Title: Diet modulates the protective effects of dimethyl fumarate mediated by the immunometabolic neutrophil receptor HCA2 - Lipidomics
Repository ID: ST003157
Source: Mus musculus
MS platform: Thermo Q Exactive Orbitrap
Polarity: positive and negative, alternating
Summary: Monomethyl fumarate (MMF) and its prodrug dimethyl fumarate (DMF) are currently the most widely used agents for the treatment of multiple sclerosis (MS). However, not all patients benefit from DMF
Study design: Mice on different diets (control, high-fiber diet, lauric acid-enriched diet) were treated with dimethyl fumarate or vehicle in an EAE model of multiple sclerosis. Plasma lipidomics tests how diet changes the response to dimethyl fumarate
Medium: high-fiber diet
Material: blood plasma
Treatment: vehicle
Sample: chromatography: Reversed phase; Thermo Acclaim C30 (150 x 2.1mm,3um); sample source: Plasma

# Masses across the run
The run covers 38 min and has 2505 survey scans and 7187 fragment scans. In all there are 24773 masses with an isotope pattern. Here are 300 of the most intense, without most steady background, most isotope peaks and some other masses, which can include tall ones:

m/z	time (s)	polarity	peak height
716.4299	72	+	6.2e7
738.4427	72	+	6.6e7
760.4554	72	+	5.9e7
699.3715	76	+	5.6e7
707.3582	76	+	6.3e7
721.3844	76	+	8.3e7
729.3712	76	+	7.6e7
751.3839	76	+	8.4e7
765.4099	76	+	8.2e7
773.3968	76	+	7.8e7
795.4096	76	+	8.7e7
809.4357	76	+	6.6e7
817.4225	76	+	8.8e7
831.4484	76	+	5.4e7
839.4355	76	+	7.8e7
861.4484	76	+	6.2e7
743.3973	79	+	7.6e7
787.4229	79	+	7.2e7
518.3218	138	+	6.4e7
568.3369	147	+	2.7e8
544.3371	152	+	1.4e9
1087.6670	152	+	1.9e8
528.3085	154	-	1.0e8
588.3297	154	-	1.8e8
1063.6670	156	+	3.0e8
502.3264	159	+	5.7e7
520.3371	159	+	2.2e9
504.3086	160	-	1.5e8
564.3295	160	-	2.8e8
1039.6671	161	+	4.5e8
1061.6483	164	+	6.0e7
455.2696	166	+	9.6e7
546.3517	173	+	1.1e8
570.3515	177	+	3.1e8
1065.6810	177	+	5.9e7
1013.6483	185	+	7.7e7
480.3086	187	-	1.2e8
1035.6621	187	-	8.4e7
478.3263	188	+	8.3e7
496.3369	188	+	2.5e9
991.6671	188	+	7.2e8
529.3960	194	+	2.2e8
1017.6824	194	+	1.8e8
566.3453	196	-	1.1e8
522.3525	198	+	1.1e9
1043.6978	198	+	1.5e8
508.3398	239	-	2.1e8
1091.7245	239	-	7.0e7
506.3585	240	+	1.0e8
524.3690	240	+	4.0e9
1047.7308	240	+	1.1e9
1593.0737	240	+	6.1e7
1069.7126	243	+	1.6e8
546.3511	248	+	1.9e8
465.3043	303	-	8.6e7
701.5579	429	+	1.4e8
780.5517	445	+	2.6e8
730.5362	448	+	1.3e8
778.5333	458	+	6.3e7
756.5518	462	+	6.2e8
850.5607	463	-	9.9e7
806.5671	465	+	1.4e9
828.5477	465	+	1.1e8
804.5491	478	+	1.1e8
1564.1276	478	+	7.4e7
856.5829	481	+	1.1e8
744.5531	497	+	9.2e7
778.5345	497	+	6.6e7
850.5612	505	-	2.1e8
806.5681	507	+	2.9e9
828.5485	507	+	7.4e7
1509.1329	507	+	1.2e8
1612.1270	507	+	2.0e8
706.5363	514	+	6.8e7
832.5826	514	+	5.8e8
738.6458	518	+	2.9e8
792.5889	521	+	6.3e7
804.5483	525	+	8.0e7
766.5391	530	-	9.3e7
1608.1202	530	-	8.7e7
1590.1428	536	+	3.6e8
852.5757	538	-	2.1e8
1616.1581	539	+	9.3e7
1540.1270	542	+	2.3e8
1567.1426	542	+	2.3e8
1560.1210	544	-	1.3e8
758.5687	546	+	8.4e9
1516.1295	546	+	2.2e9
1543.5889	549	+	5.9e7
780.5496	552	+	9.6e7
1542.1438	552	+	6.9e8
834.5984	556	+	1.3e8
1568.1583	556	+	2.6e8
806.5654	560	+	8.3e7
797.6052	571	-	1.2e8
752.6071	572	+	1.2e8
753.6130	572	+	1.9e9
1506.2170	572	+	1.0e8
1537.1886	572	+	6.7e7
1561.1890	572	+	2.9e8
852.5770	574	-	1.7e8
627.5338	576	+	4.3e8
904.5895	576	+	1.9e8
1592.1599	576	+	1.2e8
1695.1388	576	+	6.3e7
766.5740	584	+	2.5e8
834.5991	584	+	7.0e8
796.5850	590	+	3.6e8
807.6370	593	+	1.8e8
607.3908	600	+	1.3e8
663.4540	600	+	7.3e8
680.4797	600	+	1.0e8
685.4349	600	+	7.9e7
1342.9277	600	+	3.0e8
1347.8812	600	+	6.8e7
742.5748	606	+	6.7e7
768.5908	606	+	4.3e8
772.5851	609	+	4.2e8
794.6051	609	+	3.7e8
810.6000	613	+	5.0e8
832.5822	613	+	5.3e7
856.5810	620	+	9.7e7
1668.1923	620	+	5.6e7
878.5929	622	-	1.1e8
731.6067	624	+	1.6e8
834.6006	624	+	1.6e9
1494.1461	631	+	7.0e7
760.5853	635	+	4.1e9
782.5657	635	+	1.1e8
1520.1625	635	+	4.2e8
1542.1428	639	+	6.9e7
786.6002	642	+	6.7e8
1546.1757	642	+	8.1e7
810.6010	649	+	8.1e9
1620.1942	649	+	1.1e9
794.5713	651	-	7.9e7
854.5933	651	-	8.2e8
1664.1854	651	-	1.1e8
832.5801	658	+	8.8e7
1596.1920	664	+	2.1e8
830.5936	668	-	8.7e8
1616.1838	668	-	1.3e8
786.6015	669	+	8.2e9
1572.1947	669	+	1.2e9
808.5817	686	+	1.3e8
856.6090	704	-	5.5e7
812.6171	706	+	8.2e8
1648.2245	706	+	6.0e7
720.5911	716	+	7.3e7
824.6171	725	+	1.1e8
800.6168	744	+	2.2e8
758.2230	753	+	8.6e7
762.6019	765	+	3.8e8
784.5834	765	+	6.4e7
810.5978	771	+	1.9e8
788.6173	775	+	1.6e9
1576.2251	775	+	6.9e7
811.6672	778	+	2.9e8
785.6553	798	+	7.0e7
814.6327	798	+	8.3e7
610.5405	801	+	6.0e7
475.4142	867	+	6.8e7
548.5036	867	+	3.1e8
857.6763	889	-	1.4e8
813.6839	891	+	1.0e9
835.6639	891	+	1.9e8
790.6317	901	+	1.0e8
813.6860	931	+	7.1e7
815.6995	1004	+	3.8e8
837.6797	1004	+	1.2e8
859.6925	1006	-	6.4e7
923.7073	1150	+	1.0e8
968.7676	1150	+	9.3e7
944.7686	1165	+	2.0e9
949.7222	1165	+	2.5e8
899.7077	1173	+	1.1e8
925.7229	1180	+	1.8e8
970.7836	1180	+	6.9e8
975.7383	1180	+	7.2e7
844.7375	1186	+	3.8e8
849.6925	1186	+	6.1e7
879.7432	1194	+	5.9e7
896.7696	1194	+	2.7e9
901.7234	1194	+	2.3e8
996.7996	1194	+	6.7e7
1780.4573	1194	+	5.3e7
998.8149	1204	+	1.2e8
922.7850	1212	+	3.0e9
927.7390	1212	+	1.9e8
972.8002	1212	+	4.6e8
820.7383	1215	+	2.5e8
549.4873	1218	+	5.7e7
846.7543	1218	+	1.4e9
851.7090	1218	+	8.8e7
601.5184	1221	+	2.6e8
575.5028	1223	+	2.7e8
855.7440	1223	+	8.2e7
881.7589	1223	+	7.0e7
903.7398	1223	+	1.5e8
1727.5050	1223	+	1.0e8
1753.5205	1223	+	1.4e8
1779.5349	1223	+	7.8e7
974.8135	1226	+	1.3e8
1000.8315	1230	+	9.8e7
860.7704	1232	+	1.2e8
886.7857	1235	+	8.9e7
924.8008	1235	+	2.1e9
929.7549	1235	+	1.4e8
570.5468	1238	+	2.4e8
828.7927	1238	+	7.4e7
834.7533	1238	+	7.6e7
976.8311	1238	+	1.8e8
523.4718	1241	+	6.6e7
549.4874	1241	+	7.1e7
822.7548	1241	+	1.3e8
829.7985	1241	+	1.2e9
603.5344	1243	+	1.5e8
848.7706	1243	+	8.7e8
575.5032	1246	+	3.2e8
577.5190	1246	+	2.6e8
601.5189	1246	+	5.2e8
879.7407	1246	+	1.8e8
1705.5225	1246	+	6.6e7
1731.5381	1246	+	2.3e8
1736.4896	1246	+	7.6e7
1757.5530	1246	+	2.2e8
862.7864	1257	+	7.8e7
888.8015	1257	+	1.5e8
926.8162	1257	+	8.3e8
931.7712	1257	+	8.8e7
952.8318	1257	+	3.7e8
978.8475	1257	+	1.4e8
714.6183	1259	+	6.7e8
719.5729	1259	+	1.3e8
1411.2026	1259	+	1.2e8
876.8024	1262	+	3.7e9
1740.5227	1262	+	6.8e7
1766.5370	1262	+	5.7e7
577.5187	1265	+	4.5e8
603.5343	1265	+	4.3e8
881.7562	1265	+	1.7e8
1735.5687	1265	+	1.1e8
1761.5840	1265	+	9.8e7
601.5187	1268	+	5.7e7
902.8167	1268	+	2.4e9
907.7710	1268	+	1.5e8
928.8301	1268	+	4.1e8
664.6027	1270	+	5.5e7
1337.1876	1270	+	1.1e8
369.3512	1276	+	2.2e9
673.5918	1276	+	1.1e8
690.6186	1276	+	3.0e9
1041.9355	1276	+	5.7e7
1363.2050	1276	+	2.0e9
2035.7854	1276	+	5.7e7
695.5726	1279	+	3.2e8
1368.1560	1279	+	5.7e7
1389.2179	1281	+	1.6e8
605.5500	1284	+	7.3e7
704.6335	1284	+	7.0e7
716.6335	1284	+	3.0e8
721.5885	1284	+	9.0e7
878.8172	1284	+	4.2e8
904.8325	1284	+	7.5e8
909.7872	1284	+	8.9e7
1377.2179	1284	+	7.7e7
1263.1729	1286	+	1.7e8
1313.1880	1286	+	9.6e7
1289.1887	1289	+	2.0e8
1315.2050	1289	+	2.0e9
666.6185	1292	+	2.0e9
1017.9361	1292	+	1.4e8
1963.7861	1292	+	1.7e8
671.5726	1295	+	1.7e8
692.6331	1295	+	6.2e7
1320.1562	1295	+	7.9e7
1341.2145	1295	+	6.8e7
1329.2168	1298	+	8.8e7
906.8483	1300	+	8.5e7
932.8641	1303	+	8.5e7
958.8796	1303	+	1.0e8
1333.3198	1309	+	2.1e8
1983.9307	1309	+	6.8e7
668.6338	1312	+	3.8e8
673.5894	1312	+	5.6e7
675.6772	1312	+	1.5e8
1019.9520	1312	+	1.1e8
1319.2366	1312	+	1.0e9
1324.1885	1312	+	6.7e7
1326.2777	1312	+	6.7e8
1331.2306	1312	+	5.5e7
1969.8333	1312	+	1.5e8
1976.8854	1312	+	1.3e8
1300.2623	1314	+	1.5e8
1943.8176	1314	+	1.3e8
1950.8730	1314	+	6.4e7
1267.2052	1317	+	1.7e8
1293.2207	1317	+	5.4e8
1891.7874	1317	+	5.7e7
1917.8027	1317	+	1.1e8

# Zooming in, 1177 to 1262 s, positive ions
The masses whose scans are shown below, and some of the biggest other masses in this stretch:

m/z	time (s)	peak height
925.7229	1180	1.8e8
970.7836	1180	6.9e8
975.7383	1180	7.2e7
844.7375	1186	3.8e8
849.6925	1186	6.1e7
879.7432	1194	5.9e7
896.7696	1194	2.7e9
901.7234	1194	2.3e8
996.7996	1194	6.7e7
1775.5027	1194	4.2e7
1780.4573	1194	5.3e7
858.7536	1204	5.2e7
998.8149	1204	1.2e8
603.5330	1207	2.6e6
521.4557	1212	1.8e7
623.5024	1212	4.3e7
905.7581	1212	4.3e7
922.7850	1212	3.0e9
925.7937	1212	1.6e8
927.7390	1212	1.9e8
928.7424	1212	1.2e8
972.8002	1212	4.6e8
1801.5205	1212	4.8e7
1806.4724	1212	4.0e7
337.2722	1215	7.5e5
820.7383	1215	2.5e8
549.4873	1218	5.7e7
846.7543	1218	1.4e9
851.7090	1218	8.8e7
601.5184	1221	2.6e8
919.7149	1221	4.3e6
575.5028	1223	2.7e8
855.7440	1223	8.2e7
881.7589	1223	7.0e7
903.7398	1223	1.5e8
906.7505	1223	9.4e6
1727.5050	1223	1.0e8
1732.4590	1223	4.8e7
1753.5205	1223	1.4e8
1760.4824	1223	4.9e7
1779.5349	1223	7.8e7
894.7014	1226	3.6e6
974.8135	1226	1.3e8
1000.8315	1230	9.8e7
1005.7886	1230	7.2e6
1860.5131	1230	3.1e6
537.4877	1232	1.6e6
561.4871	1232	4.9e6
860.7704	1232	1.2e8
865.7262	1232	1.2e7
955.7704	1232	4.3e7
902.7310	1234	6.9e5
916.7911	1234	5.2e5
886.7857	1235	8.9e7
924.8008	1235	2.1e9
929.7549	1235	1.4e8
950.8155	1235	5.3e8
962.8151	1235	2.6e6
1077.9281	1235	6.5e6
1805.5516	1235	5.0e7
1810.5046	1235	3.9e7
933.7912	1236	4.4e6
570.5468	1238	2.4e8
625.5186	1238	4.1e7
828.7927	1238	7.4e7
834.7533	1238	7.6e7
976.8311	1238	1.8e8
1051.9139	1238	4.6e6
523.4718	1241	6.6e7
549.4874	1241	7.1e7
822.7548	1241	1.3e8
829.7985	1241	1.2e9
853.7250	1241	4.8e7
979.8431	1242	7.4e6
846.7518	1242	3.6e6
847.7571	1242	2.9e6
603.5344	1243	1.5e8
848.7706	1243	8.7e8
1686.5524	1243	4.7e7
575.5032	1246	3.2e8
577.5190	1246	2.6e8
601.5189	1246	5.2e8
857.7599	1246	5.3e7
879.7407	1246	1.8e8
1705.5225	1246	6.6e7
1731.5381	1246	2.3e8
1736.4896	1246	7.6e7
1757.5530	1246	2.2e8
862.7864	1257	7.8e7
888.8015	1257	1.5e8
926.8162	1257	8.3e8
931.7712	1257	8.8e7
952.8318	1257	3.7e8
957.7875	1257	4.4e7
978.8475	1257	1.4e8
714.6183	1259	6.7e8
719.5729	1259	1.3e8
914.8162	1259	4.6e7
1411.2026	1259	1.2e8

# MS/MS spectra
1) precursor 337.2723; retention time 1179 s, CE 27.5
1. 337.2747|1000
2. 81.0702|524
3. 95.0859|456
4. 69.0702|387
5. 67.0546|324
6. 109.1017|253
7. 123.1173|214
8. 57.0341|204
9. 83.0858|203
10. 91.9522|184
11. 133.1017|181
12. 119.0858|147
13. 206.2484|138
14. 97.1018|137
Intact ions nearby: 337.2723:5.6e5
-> Fragments: 95.0859 C7H11+, 81.0702 C6H9+, 69.0702 C5H9+. Tentative composition C21H37O3+. Estimated probability 0.80.

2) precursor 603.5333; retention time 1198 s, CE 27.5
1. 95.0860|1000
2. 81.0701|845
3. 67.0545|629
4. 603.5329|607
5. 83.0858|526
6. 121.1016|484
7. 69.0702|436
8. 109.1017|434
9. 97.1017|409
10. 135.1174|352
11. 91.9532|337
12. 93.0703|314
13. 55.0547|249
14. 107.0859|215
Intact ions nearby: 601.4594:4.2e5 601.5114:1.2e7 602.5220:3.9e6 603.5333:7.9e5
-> Assigned ions: 95.0860 C7H11+, 83.0858 C6H11+, 81.0701 C6H9+, 67.0545 C5H7+. The ion is C39H71O4+. Estimated probability 1.00.

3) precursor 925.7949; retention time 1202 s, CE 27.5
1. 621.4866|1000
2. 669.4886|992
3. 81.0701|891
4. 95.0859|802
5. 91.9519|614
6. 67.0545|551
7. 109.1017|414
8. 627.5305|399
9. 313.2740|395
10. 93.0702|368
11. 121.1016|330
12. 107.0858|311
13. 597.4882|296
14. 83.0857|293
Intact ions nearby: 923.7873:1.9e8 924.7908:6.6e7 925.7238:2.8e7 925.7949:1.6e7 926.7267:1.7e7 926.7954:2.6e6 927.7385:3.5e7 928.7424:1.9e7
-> The ion is C58H105N2O6+. Another ion of the same compound would help confirm this. Estimated probability 0.98.

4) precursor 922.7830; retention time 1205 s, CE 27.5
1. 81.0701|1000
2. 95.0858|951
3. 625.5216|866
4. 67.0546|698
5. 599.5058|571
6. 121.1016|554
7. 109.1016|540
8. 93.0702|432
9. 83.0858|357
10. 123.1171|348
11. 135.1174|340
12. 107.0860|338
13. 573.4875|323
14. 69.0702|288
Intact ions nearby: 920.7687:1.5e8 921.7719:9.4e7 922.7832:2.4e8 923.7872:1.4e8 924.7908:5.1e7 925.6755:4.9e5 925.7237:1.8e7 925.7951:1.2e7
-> Assigned ions: 625.5216 C41H69O4+, 95.0858 C7H11+, 81.0701 C6H9+, 67.0546 C5H7+. Lipid: TG 56:7 (C59H100O6, [M+NH4]+).

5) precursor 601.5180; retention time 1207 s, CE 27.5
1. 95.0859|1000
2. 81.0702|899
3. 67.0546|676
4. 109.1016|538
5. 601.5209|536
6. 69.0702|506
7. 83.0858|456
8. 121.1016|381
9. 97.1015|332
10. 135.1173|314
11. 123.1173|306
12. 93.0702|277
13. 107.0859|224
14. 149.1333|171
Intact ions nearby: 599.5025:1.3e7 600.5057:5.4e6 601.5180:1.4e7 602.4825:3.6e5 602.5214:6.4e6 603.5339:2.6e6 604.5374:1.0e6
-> Fragment formulas: 109.1016 C8H13+, 95.0859 C7H11+, 81.0702 C6H9+, 67.0546 C5H7+. Ion C39H69O4+, likely [M+H-H2O]+ of C39H70O5; structure open. Estimated probability 0.90.

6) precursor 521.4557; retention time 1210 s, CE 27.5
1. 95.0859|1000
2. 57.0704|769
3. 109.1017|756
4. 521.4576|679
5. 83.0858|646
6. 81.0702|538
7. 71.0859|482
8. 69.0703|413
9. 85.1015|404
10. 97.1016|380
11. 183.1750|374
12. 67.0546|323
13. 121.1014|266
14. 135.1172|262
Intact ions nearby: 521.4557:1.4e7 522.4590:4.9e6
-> Peaks explained: 109.1017 C8H13+, 95.0859 C7H11+, 83.0858 C6H11+, 57.0704 C4H9+. Ion C33H61O4+, likely [M+H-H2O]+ of C33H62O5; structure open. Estimated probability 0.97.

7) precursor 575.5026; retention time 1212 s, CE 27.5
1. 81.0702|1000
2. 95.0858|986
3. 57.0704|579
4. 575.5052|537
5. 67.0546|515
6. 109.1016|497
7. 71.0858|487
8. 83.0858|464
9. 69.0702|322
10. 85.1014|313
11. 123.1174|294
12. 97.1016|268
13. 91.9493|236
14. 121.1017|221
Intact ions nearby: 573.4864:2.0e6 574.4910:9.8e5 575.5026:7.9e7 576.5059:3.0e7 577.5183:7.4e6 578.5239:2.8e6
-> Assigned ions: 95.0858 C7H11+, 81.0702 C6H9+. The ion is C37H67O4+. Estimated probability 1.00.

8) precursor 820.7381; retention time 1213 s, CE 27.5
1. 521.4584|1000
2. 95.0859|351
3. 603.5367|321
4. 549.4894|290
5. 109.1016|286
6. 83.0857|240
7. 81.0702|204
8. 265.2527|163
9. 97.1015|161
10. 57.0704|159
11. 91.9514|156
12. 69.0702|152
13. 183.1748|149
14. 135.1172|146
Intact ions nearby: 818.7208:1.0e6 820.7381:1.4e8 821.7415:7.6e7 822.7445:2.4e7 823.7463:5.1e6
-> Assigned ions: 603.5367 C39H71O4+, 521.4584 C33H61O4+, 95.0859 C7H11+. Lipid: TG 48:2 (C51H94O6, [M+NH4]+).

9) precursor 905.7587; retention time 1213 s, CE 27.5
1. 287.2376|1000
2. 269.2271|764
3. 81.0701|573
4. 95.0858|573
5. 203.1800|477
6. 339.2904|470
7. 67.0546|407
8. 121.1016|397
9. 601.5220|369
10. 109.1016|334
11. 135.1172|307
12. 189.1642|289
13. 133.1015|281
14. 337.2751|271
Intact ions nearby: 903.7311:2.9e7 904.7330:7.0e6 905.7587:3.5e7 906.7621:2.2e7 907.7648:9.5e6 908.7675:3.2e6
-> Assigned ions: 287.2376 C20H31O+, 269.2271 C20H29+, 95.0858 C7H11+, 81.0701 C6H9+. Ion C59H101O6+, likely [M+H]+ of C59H100O6; structure open. Estimated probability 0.92.

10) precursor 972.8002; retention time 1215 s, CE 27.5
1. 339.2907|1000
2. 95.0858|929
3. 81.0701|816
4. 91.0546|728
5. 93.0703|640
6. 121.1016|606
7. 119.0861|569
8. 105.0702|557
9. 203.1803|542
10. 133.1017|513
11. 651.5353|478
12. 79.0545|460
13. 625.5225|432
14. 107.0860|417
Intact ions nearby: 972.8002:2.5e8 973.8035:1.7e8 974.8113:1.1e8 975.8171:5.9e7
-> Assigned product ions: 339.2907 C21H39O3+, 95.0858 C7H11+, 81.0701 C6H9+. [M+NH4]+ of TG 60:10, C63H102O6 (rule-based lipid annotation).

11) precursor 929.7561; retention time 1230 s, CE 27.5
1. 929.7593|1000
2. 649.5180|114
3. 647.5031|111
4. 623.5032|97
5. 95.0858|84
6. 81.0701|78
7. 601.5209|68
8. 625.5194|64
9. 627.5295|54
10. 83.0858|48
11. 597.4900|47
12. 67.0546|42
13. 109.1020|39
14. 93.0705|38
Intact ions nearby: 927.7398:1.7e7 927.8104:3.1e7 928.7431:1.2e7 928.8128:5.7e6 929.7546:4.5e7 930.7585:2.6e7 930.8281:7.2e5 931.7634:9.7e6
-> Tentative composition C59H102NaO6+.

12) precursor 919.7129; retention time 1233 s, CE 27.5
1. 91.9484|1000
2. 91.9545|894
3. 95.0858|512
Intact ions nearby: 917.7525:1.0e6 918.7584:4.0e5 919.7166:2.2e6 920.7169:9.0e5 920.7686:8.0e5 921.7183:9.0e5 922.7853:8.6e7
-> The ion is C57H100KO6+. Another ion of the same compound would help confirm this. Much of the strong signal is not assigned to this ion.

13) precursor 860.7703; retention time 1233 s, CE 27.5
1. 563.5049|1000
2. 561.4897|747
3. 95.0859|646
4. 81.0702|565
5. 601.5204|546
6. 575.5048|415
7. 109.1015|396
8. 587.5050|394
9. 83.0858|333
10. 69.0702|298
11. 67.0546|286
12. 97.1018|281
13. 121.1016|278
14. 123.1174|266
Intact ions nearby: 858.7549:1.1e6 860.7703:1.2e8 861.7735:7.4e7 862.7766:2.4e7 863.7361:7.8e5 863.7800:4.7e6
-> [M+NH4]+ of TG 51:3, C54H98O6 (rule-based lipid annotation).

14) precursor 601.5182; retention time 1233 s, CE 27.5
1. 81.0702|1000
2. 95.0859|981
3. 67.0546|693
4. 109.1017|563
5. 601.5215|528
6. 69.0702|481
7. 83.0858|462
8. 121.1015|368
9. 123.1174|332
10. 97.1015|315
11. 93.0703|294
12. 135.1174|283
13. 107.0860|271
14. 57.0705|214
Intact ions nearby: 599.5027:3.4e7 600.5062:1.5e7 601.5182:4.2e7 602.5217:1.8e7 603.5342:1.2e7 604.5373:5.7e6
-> Ion C39H69O4+, likely [M+H-H2O]+ of C39H70O5; structure open. Estimated probability 0.90.

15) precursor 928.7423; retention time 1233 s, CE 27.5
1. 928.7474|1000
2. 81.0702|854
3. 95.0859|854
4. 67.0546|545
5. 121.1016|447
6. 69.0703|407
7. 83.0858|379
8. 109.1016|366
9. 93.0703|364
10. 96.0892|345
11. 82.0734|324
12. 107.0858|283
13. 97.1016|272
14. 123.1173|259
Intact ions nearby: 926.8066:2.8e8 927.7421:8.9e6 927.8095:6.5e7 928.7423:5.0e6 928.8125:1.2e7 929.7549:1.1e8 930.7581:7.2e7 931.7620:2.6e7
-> Tentative composition C59H100NaO6+. The spectrum may be mixed.

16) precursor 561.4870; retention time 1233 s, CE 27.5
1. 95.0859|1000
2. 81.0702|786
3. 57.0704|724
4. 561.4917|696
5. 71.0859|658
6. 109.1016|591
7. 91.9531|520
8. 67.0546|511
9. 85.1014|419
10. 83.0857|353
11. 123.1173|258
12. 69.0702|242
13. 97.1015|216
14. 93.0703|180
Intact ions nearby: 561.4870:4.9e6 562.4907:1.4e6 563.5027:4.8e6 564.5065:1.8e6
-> Fragment formulas: 95.0859 C7H11+, 81.0702 C6H9+, 71.0859 C5H11+, 57.0704 C4H9+. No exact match. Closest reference: DG 34:1 ([M+H-H2O]+ 577.5190), shifted by -16.0313 (-CH4). That gives C36H65O4+. The link is tentative.

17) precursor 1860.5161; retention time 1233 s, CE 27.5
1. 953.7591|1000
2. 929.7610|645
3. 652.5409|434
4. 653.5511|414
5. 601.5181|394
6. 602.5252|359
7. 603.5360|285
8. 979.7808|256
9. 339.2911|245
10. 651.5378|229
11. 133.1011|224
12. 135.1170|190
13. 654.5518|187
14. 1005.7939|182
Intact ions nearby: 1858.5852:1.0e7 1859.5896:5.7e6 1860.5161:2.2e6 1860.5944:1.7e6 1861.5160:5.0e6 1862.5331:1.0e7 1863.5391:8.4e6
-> Tentative composition C120H204NaO12+. Another ion of the same compound would help confirm this. Much of the strong signal is not assigned to this ion.

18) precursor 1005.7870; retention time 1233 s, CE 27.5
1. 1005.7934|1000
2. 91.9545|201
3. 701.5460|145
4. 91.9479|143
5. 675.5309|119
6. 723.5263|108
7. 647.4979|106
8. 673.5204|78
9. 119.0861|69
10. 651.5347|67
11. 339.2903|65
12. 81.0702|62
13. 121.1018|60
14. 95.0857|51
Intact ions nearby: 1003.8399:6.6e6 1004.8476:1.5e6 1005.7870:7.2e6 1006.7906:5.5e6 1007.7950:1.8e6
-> The ion is C65H106NaO6+. Another ion of the same compound would help confirm this. Estimated probability 0.96.

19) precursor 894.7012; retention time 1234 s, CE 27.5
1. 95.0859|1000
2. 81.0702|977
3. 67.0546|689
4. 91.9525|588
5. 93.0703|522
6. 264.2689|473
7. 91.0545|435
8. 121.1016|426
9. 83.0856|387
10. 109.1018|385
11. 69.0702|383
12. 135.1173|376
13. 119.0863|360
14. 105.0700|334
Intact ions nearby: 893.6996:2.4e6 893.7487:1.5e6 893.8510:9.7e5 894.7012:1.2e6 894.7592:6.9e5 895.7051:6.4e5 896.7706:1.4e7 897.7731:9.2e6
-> By mass alone: 95.0859 C7H11+, 93.0703 C7H9+, 91.0545 C7H7+, 81.0702 C6H9+, 67.0546 C5H7+. Often a marker: 91.0545 (benzyl or tropylium); isomers are possible. Formula: undetermined. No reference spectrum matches.

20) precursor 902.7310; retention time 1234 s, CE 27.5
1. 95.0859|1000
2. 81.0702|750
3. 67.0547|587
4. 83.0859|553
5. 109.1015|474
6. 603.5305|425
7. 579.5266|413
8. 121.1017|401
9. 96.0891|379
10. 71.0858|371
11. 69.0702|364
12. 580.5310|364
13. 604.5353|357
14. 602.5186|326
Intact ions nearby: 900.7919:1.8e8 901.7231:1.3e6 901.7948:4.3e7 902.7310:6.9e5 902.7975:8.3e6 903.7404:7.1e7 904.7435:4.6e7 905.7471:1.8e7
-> By mass alone: 109.1015 C8H13+, 95.0859 C7H11+, 83.0859 C6H11+, 81.0702 C6H9+, 67.0547 C5H7+. Formula: undetermined. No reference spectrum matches. The spectrum may be mixed.

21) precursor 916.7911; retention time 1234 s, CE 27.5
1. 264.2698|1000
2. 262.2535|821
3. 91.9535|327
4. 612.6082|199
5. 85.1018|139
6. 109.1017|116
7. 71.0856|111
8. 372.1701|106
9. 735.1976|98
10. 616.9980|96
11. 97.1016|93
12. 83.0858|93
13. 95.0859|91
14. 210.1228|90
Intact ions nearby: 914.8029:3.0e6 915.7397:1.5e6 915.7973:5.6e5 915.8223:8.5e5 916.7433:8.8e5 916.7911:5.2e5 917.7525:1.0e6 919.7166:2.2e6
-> By mass alone: 109.1017 C8H13+, 97.1016 C7H13+, 85.1018 C6H13+, 83.0858 C6H11+, 71.0856 C5H11+. Formula: undetermined. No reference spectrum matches. The spectrum may be mixed.

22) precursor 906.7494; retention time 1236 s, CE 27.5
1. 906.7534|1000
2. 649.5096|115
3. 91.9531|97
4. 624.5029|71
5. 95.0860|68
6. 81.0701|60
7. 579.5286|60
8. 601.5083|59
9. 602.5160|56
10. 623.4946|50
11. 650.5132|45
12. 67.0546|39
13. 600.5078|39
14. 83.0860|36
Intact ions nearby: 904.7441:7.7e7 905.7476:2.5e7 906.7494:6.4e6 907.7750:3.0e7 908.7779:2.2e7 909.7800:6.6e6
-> Assigned ions: 624.5029 C40H66NO4+, 95.0860 C7H11+, 81.0701 C6H9+. Tentative composition C58H100NO6+. Estimated probability 0.56.

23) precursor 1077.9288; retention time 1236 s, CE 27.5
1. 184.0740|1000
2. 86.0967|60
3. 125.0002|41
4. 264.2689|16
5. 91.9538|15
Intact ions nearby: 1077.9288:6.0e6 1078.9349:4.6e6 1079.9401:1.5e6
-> Fragment formulas: 184.0740 C5H15NO4P+, 125.0002 C2H6O4P+, 86.0967 C5H12N+. Tentative composition C65H126N2O7P+. Estimated probability 0.64.

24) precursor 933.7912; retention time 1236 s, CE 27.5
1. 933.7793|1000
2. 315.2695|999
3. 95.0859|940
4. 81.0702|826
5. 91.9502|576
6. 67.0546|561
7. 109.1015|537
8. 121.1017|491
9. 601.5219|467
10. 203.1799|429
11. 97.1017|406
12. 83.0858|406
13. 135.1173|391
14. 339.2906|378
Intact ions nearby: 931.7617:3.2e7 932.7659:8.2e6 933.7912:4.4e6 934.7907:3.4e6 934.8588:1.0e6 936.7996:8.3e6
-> Assigned product ions: 315.2695 C22H35O+, 95.0859 C7H11+, 81.0702 C6H9+, 67.0546 C5H7+. Tentative composition C61H105O6+.

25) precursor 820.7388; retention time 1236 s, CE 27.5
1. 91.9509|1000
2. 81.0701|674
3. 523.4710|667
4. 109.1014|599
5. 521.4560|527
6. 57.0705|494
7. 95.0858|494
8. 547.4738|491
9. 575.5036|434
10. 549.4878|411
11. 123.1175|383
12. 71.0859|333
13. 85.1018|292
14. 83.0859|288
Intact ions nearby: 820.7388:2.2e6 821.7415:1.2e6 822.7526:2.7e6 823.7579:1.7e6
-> Fragments: 523.4710 C33H63O4+, 521.4560 C33H61O4+, 109.1014 C8H13+, 81.0701 C6H9+. The ion is C51H98NO6+. Estimated probability 1.00.

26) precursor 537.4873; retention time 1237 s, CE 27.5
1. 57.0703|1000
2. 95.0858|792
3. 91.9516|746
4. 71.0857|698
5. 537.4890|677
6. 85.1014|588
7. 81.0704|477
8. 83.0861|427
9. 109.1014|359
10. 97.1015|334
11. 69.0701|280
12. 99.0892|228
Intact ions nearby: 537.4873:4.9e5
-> Tentative composition C34H65O4+.

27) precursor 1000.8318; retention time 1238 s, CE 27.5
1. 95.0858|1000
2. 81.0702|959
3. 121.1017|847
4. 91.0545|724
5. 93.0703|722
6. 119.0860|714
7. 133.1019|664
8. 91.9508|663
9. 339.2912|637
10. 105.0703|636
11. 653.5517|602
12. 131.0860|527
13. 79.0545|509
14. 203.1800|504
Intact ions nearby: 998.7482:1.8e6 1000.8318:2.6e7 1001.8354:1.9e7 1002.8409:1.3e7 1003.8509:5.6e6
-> The ion is C65H110NO6+. Estimated probability 0.98.

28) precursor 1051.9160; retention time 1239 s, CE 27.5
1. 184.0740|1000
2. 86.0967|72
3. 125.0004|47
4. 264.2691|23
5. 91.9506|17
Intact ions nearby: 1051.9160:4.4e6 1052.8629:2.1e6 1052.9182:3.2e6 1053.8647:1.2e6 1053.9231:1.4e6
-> Fragments: 184.0740 C5H15NO4P+, 125.0004 C2H6O4P+, 86.0967 C5H12N+. Ion C63H124N2O7P+, likely [M+NH4]+ of C63H120NO7P; structure open. Estimated probability 0.72.
Ranked candidates for C63H123N2O7P [M+H]+:
CCCCCCCCC=CCCCCCCCCCCCCCC(=O)OC(C=CCCCCCCCCCCCCC)C(COP(=O)([O-])OCC[N+](C)(C)C)NC(=O)CCCCCCCCCCCCCCC 0.06
CCCCCCCCC=CCCCCCCCCCCCC(=O)OC(C=CCCCCCCCCCCCCC)C(COP(=O)([O-])OCC[N+](C)(C)C)NC(=O)CCCCCCCCCCCCCCCCC 0.04
something else 0.90

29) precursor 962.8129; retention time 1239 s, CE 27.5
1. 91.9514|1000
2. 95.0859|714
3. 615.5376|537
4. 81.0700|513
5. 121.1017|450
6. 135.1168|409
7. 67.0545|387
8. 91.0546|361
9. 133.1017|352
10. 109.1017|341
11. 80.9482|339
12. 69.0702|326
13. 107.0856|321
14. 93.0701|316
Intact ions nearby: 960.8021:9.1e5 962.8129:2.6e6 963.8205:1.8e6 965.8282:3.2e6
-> Tentative composition C62H108NO6+. Estimated probability 0.70.

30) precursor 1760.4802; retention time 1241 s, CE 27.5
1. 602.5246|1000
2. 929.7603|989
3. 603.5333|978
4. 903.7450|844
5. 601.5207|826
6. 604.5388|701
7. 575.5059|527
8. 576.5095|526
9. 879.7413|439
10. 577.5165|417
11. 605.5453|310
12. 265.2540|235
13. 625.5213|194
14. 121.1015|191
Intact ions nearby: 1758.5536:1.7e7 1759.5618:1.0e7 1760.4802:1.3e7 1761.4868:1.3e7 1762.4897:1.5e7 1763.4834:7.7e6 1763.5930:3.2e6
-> Tentative composition C112H200NaO12+. Another ion of the same compound would help confirm this. Much of the strong signal is not assigned to this ion.

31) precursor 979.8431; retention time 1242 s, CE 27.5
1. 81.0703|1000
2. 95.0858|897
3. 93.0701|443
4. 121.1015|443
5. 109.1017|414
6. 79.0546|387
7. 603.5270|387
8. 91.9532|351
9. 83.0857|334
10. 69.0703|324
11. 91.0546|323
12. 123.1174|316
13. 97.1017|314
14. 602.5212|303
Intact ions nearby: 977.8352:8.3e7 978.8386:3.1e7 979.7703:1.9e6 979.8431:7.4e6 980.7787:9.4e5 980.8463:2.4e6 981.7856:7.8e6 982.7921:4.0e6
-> Tentative composition C62H111N2O6+. Another ion of the same compound would help confirm this. Estimated probability 0.70.

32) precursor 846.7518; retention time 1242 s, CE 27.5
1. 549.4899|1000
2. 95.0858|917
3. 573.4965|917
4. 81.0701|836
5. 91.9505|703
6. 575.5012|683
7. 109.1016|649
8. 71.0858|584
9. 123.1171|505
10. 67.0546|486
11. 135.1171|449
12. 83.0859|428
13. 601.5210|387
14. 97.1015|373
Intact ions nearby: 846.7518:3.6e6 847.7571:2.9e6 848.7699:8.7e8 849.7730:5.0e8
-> Fragments: 549.4899 C35H65O4+, 95.0858 C7H11+, 81.0701 C6H9+. The ion is C53H100NO6+. Estimated probability 1.00.

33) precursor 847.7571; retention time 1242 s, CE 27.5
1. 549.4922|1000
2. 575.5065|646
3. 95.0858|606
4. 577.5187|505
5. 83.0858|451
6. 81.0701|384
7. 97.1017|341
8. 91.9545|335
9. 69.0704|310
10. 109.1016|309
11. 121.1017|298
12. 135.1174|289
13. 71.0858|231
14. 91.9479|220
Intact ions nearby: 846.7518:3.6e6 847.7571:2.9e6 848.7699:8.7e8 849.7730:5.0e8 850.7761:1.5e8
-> Tentative composition C53H100NO6+.

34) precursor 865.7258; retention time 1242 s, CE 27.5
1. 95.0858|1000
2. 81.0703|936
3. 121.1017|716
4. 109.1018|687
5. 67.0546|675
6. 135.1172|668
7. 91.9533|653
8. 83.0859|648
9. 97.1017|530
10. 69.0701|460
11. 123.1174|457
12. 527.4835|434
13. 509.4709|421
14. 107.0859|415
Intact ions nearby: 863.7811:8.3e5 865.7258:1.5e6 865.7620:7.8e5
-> Comes out with scan 13, and together they fit one molecule, C54H98O6, as [M+NH4]+ there and [M+Na]+ here. Without that clue: Assigned ions: 121.1017 C9H13+, 95.0858 C7H11+, 81.0703 C6H9+. Tentative composition C56H97O6+. Estimated probability 0.55.

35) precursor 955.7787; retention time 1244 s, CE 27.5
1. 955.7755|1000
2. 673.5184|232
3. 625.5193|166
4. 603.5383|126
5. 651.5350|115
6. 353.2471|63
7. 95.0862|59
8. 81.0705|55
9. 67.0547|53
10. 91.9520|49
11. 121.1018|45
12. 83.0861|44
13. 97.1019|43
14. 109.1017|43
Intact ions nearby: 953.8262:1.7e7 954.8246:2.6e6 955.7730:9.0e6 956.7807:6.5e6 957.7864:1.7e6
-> Fragment formulas: 121.1018 C9H13+, 97.1019 C7H13+, 95.0862 C7H11+, 83.0861 C6H11+, 81.0705 C6H9+, 67.0547 C5H7+. Tentative composition C61H104NaO6+.

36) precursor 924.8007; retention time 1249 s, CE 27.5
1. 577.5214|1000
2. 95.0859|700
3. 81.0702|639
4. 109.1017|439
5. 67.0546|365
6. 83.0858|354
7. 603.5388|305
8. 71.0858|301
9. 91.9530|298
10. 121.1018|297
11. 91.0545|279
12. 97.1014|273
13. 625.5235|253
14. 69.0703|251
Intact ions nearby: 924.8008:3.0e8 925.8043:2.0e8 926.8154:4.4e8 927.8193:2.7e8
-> Fragments: 577.5214 C37H69O4+, 109.1017 C8H13+, 95.0859 C7H11+, 83.0858 C6H11+, 81.0702 C6H9+, 67.0546 C5H7+. [M+NH4]+ of TG 56:6, C59H102O6 (rule-based lipid annotation).

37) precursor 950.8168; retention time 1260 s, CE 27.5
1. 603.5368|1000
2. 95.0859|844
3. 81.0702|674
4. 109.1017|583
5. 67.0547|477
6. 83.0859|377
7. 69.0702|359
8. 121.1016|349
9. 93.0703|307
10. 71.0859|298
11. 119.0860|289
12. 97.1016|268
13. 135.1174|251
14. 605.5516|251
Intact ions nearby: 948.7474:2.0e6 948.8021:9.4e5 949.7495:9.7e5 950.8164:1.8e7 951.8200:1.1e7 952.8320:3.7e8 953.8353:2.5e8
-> Fragments: 603.5368 C39H71O4+, 109.1017 C8H13+, 95.0859 C7H11+, 81.0702 C6H9+. Lipid: TG 58:7 (C61H104O6, [M+NH4]+).

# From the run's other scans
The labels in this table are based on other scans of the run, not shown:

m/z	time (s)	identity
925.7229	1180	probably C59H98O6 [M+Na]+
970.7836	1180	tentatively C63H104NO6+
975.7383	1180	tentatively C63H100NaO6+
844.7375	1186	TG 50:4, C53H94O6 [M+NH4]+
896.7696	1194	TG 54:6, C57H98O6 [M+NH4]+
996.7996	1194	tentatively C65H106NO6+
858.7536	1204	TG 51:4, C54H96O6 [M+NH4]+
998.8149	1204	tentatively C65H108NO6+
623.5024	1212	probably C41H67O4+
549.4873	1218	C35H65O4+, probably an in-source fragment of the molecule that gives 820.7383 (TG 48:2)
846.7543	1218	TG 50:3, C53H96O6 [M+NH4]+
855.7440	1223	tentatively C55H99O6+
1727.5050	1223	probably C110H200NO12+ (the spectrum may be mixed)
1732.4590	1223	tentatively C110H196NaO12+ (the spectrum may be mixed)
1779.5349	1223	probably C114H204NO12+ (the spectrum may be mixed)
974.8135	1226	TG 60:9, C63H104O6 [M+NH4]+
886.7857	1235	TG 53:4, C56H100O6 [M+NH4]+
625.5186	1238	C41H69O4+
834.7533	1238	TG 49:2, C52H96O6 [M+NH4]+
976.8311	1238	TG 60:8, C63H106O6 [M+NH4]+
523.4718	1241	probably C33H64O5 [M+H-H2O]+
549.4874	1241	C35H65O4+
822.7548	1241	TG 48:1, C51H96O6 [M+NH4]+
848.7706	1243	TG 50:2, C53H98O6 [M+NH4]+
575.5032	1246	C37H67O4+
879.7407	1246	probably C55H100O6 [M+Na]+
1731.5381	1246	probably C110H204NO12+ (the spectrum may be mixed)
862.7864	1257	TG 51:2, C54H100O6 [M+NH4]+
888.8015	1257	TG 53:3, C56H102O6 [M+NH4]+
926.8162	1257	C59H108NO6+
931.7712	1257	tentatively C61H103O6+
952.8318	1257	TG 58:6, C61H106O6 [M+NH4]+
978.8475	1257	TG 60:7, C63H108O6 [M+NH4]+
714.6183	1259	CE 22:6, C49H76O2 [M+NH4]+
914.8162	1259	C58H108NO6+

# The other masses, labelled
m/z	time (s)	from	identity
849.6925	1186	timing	probably [M+Na]+ of the molecule that gives 844.7375 (TG 50:4)
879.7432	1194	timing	probably [M+H]+ of the molecule that gives 896.7696 (TG 54:6)
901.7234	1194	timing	probably [M+Na]+ of the molecule that gives 896.7696 (TG 54:6)
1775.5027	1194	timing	probably [2M+NH4]+ of the molecule that gives 896.7696 (TG 54:6)
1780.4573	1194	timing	probably [2M+Na]+ of the molecule that gives 896.7696 (TG 54:6)
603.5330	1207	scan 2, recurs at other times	C39H71O4+ (perhaps background, or a peak's tail)
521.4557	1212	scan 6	probably C33H62O5 [M+H-H2O]+
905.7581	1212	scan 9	probably C59H100O6 [M+H]+
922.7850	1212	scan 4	TG 56:7, C59H100O6 [M+NH4]+
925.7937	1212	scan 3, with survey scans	probably an isotope peak of 922.7850, and not the ion that its scan alone suggests
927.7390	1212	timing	probably [M+Na]+ of the molecule that gives 922.7850 (TG 56:7)
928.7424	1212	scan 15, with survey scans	probably an isotope peak of 927.7390
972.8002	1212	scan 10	TG 60:10, C63H102O6 [M+NH4]+
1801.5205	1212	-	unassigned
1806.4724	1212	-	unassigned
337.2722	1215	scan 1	tentatively C21H37O3+
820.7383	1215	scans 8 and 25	TG 48:2, C51H94O6 [M+NH4]+
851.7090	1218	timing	probably [M+Na]+ of the molecule that gives 846.7543 (TG 50:3)
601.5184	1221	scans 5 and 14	probably C39H70O5 [M+H-H2O]+
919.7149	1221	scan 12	probably C57H100KO6+ (the spectrum may be mixed), which with 881.7589 and 903.7398 fits [M+K]+ of C57H100O6
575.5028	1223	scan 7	C37H67O4+
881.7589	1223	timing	probably [M+H]+ of the molecule that gives 919.7149 (C57H100O6)
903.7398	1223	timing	probably [M+Na]+ of the molecule that gives 919.7149 (C57H100O6)
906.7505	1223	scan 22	tentatively C58H100NO6+
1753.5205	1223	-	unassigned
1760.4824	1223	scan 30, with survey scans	probably an isotope peak of 1758.4734, and not the ion that its scan alone suggests
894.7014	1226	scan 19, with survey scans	probably an isotope peak of 893.7001
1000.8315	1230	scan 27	C65H110NO6+
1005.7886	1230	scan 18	probably C65H106NaO6+
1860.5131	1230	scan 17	tentatively C120H204NaO12+ (the spectrum may be mixed)
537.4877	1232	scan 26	tentatively C34H65O4+
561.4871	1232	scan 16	C36H65O4+
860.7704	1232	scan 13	TG 51:3, C54H98O6 [M+NH4]+
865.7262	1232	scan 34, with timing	tentatively C56H97O6+, though it may just be [M+Na]+ of the molecule that gives 860.7704 (TG 51:3)
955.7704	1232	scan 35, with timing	probably [M+Na]+ of the molecule that gives 950.8155 (TG 58:7)
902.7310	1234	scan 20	unassigned
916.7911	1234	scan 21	unassigned
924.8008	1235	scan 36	TG 56:6, C59H102O6 [M+NH4]+
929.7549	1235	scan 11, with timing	probably [M+Na]+ of the molecule that gives 924.8008 (TG 56:6)
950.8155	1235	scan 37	TG 58:7, C61H104O6 [M+NH4]+
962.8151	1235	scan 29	tentatively C62H108NO6+
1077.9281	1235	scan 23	tentatively C65H126N2O7P+
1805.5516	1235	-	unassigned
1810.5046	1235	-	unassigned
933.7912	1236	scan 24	tentatively C61H105O6+
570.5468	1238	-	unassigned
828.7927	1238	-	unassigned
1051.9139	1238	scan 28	probably C63H120NO7P [M+NH4]+
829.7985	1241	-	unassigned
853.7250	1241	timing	probably [M+Na]+ of the molecule that gives 848.7706 (TG 50:2)
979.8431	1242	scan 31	tentatively C62H111N2O6+
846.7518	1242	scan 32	C53H100NO6+
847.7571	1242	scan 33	perhaps an isotope peak of C53H100NO6+
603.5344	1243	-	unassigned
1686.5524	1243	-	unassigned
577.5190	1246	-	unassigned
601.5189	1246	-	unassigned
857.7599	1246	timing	probably [M+H]+ of the molecule that gives 879.7407 (C55H100O6)
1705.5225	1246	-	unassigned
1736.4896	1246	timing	probably [2M+Na]+ of the molecule that gives 879.7407 (C55H100O6)
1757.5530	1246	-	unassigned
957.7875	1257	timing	probably [M+Na]+ of the molecule that gives 952.8318 (TG 58:6)
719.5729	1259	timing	probably [M+Na]+ of the molecule that gives 714.6183 (CE 22:6)
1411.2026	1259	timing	probably [2M+NH4]+ of the molecule that gives 714.6183 (CE 22:6)

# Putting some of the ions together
- At 1186 s, 2 masses probably come from one molecule, TG 50:4 (C53H94O6): 844.7375 [M+NH4]+ and 849.6925 [M+Na]+.
- At 1194 s, 5 masses probably come from one molecule, TG 54:6 (C57H98O6): 896.7696 [M+NH4]+, 879.7432 [M+H]+, 901.7234 [M+Na]+, 1780.4573 [2M+Na]+ and 1775.5027 [2M+NH4]+.
- At 1212 s, 2 masses probably come from one molecule, TG 56:7 (C59H100O6): 922.7850 [M+NH4]+ and 927.7390 [M+Na]+.
- At 1215 s, 2 masses probably come from one molecule, TG 48:2 (C51H94O6): 820.7383 [M+NH4]+ and 549.4873 fragment.
- At 1218 s, 2 masses probably come from one molecule, TG 50:3 (C53H96O6): 846.7543 [M+NH4]+ and 851.7090 [M+Na]+.
- At 1221 s, 3 masses probably come from one molecule, C57H100O6: 919.7149 [M+K]+, 881.7589 [M+H]+ and 903.7398 [M+Na]+.
- At 1235 s, 2 masses probably come from one molecule, TG 56:6 (C59H102O6): 924.8008 [M+NH4]+ and 929.7549 [M+Na]+.
- At 1235 s, 2 masses probably come from one molecule, TG 58:7 (C61H104O6): 950.8155 [M+NH4]+ and 955.7704 [M+Na]+.
- At 1243 s, 2 masses probably come from one molecule, TG 50:2 (C53H98O6): 848.7706 [M+NH4]+ and 853.7250 [M+Na]+.
- At 1246 s, 3 masses probably come from one molecule, C55H100O6: 879.7407 [M+Na]+, 857.7599 [M+H]+ and 1736.4896 [2M+Na]+.
- At 1257 s, 2 masses probably come from one molecule, TG 58:6 (C61H106O6): 952.8318 [M+NH4]+ and 957.7875 [M+Na]+.
- At 1259 s, 3 masses probably come from one molecule, CE 22:6 (C49H76O2): 714.6183 [M+NH4]+, 719.5729 [M+Na]+ and 1411.2026 [2M+NH4]+.